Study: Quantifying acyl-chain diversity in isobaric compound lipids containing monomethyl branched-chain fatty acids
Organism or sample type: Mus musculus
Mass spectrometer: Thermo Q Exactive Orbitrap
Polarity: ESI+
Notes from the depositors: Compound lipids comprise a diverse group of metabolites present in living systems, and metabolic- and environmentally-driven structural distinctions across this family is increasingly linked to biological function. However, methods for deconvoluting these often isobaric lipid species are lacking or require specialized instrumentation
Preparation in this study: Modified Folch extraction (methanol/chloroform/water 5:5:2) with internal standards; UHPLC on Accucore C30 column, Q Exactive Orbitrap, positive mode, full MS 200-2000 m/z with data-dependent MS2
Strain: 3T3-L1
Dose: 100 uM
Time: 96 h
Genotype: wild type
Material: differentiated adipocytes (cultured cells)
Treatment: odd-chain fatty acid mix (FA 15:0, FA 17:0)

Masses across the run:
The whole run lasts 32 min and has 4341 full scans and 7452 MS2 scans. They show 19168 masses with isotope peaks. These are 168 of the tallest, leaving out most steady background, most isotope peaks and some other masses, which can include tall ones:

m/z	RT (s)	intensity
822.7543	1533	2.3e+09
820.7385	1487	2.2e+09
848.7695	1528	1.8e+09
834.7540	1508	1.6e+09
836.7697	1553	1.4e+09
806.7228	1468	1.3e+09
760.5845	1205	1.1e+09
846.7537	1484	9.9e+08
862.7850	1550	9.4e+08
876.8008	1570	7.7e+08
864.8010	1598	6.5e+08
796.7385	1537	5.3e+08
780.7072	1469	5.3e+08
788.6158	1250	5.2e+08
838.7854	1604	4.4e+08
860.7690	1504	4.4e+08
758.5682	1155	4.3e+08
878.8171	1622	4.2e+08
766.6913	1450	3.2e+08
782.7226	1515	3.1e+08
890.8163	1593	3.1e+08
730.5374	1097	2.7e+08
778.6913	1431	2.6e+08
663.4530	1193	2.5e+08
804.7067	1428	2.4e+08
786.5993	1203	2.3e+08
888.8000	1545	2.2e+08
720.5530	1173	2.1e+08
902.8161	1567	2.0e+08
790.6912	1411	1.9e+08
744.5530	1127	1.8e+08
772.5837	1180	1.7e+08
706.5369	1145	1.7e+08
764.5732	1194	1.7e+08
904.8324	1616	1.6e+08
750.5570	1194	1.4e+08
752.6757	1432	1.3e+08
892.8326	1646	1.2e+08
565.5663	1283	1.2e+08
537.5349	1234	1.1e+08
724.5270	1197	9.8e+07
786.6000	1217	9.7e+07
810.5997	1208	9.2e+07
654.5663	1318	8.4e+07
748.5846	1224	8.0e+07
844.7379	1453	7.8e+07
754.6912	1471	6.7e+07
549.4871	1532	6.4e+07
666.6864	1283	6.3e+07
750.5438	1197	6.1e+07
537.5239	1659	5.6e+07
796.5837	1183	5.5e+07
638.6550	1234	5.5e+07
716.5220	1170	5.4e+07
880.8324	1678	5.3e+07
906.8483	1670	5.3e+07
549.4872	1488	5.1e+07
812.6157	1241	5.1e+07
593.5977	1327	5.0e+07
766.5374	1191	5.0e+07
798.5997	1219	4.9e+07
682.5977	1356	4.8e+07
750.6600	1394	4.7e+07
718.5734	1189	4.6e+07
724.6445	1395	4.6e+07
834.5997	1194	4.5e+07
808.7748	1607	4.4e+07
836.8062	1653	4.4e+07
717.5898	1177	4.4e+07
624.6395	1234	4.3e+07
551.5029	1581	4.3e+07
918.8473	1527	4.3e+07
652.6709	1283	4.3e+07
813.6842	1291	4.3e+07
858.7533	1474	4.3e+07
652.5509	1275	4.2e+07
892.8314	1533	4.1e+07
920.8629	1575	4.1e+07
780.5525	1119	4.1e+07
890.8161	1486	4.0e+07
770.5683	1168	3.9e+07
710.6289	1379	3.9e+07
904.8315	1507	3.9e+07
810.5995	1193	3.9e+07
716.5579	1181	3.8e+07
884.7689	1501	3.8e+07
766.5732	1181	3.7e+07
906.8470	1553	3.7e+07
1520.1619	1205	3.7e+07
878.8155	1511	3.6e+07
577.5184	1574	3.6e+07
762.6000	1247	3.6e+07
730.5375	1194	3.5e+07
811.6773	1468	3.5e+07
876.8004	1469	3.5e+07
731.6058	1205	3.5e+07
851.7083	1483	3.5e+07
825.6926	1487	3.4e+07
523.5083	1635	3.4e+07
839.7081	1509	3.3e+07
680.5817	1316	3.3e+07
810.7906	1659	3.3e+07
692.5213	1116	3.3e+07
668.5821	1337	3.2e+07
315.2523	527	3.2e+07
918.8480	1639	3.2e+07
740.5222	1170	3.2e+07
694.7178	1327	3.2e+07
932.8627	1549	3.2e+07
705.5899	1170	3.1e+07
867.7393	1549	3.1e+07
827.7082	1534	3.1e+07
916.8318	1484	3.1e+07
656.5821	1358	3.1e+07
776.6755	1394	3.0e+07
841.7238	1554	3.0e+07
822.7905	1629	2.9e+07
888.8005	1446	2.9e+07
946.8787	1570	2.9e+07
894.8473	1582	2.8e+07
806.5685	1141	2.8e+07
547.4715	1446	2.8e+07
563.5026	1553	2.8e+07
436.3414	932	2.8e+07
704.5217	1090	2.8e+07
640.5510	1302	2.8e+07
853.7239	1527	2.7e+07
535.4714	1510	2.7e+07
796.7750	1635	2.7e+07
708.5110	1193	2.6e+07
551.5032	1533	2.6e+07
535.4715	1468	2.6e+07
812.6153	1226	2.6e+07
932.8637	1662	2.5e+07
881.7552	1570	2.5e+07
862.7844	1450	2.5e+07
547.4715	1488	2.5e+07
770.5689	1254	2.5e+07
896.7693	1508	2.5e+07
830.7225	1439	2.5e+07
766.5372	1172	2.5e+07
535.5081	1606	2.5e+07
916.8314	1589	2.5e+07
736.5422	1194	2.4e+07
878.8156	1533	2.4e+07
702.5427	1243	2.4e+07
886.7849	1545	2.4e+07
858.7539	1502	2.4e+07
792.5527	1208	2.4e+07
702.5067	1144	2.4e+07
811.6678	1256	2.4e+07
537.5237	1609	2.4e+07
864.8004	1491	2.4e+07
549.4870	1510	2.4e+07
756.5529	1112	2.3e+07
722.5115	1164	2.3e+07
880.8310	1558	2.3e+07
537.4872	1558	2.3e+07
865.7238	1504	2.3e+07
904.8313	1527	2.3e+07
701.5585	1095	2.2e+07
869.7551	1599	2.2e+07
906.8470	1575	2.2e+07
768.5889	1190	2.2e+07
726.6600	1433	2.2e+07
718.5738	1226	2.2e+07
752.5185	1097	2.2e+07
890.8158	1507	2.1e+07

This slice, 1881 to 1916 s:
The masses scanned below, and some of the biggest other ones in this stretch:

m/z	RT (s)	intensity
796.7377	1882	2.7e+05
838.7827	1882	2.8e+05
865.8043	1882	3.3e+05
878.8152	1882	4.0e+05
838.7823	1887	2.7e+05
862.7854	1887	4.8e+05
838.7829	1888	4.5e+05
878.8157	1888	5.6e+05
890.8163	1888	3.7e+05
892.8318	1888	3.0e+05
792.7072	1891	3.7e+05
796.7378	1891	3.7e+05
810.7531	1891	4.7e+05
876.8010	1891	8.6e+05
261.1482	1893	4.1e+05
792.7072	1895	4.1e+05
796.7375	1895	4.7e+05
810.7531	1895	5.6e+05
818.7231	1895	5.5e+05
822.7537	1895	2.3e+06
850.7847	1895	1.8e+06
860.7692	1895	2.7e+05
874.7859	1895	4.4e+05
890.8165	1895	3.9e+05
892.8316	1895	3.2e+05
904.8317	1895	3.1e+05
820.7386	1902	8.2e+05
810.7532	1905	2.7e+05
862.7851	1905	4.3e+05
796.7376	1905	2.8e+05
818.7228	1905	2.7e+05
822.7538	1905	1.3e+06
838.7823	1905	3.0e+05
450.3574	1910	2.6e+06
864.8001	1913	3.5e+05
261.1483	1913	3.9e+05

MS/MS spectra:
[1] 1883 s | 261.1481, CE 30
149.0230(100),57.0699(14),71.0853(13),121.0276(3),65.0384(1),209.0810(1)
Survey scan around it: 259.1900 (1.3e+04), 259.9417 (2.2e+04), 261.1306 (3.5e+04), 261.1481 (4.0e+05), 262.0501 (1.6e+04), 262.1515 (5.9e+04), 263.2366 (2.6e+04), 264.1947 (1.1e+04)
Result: Assigned ions: 149.0230 C8H5O3+, 57.0699 C4H9+. Composition C16H21O3+; not identified further. Confidence 1.00. Likely class: Benzene and substituted derivatives.

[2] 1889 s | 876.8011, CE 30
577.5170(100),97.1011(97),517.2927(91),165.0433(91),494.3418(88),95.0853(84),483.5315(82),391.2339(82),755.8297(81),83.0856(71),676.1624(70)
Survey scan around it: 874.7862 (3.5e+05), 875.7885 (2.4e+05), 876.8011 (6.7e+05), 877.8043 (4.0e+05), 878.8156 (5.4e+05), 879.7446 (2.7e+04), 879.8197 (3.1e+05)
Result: Assigned ions: 577.5170 C37H69O4+, 97.1011 C7H13+. Best ion formula, uncertain: C55H106NO6+.

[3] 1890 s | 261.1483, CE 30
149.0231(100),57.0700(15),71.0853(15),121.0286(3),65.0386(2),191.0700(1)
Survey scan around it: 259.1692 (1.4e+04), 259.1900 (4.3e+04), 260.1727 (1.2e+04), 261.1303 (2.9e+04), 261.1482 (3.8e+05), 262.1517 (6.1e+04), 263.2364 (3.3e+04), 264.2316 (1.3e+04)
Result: Assigned ions: 149.0231 C8H5O3+, 57.0700 C4H9+. Composition C16H21O3+; not identified further. Confidence 1.00.

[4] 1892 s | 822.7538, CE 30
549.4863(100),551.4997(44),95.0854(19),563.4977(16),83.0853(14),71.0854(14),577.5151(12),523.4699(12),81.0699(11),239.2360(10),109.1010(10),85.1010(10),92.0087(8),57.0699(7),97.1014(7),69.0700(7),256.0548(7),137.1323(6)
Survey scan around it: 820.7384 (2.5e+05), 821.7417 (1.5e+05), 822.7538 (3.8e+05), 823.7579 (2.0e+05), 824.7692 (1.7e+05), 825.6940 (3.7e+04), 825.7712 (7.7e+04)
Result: Assigned product ions: 549.4863 C35H65O4+, 95.0854 C7H11+, 83.0853 C6H11+, 71.0854 C5H11+. triacylglycerol; TG 48:1; C51H96O6; [M+NH4]+.

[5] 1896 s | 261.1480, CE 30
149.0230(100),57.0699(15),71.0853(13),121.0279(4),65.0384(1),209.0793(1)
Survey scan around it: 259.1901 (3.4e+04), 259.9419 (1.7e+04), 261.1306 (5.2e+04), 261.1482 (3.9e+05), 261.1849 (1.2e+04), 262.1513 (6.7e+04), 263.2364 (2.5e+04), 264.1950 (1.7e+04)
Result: Assigned ions: 149.0230 C8H5O3+, 71.0853 C5H11+, 57.0699 C4H9+. Composition C16H21O3+; not identified further. Confidence 1.00.

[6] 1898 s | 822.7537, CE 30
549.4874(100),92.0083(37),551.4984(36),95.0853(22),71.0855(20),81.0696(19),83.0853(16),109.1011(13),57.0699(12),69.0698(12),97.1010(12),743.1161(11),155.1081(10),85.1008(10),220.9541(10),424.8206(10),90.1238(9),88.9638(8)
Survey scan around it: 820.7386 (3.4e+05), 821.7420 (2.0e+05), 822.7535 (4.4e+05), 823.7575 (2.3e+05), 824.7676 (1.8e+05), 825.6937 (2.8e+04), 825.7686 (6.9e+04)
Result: C51H100NO6+; most likely C51H96O6 as [M+NH4]+. No structure assigned. Confidence 0.98. Likely class: Glycerolipids.

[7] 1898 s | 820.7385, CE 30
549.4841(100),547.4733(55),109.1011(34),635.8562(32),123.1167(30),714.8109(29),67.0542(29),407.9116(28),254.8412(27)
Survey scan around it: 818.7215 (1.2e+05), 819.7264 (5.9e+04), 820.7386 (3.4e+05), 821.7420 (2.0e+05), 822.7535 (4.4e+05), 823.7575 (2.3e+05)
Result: Peaks explained: 123.1167 C9H15+, 109.1011 C8H13+, 67.0542 C5H7+. Lipid: TG 48:2 (C51H94O6, [M+NH4]+).

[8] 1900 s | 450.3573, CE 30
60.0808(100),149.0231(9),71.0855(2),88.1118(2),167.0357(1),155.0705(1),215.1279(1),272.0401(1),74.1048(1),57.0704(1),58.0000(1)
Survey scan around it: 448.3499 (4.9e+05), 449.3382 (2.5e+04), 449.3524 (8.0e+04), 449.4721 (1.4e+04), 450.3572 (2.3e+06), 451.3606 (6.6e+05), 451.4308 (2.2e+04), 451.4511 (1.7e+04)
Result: Fragment formulas: 149.0231 C8H5O3+, 60.0808 C3H10N+. Composition C27H48NO4+; not identified further. Confidence 0.97.

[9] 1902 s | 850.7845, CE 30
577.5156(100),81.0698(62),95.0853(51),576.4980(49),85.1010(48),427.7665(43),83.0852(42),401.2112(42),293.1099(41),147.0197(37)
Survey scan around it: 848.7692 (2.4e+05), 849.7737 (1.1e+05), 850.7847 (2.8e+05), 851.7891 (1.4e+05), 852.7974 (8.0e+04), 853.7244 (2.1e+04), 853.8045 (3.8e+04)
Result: Fragments: 577.5156 C37H69O4+, 81.0698 C6H9+. Best ion formula, uncertain: C53H104NO6+.

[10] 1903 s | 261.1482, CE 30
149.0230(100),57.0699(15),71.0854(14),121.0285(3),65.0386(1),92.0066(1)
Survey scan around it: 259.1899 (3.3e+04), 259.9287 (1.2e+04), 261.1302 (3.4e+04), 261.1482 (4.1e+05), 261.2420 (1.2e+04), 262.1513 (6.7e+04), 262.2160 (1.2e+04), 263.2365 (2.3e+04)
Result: Assigned ions: 149.0230 C8H5O3+, 71.0854 C5H11+, 57.0699 C4H9+. Composition C16H21O3+; not identified further. Confidence 1.00. Likely class: Benzene and substituted derivatives.

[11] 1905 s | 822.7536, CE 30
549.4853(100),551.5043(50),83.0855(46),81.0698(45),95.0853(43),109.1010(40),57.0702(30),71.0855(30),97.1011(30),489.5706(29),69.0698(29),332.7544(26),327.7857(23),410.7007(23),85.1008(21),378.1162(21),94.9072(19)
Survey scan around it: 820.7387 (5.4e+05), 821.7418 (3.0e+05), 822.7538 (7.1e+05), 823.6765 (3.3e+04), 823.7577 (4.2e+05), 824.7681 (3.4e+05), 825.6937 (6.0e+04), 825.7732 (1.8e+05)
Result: Peaks explained: 549.4853 C35H65O4+, 109.1010 C8H13+, 95.0853 C7H11+, 83.0855 C6H11+, 81.0698 C6H9+, 57.0702 C4H9+. Level 3: TG 48:1 | C51H96O6 | [M+NH4]+.

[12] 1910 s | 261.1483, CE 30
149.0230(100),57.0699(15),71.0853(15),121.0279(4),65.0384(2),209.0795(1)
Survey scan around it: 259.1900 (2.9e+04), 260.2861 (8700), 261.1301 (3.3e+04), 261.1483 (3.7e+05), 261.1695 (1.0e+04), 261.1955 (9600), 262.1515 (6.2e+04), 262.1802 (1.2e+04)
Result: Assigned product ions: 149.0230 C8H5O3+, 71.0853 C5H11+, 57.0699 C4H9+. Composition C16H21O3+; not identified further. Confidence 1.00. Likely class: Benzene and substituted derivatives.

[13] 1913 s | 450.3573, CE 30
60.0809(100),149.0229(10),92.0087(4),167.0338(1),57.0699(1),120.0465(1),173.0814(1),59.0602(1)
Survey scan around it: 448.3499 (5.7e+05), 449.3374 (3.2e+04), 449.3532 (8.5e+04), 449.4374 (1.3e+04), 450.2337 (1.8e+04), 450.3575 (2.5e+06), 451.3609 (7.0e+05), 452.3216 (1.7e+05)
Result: Assigned ions: 149.0229 C8H5O3+, 60.0809 C3H10N+. Composition C27H48NO4+; not identified further. Confidence 0.97.

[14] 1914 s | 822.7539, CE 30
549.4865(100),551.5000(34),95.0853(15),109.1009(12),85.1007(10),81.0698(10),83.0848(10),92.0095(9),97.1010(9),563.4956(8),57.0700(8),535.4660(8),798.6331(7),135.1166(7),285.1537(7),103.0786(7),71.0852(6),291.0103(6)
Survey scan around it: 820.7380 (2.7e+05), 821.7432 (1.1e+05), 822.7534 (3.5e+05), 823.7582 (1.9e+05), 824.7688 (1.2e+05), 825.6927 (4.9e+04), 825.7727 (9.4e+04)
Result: Assigned product ions: 549.4865 C35H65O4+, 109.1009 C8H13+, 95.0853 C7H11+, 85.1007 C6H13+, 83.0848 C6H11+, 81.0698 C6H9+. Level 3: TG 48:1 | C51H96O6 | [M+NH4]+.

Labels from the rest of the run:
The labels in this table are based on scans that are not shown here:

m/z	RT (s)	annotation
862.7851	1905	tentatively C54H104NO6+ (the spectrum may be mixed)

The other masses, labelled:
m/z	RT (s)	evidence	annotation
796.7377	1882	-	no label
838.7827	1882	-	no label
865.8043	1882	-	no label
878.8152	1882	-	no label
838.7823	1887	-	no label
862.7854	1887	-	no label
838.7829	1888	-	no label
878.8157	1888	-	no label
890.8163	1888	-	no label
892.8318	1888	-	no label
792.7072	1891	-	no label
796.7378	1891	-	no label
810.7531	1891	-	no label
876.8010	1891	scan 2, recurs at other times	tentatively C55H106NO6+ (perhaps background, or a peak's tail)
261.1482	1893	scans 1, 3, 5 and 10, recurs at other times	C16H21O3+ (perhaps background, or a peak's tail)
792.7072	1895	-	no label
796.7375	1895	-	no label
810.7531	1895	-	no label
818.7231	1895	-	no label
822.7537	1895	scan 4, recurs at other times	TG 48:1, C51H96O6 [M+NH4]+ (perhaps background, or a peak's tail)
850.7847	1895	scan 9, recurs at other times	tentatively C53H104NO6+ (perhaps background, or a peak's tail)
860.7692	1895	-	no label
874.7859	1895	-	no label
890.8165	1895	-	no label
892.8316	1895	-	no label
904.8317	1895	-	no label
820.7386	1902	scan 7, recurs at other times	TG 48:2, C51H94O6 [M+NH4]+ (perhaps background, or a peak's tail)
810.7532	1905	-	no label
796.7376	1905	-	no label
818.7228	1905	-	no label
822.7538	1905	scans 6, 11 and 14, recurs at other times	TG 48:1, C51H96O6 [M+NH4]+ (perhaps background, or a peak's tail)
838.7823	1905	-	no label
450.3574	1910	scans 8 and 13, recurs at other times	C27H48NO4+ (perhaps background, or a peak's tail)
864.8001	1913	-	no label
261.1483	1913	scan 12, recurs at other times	C16H21O3+ (perhaps background, or a peak's tail)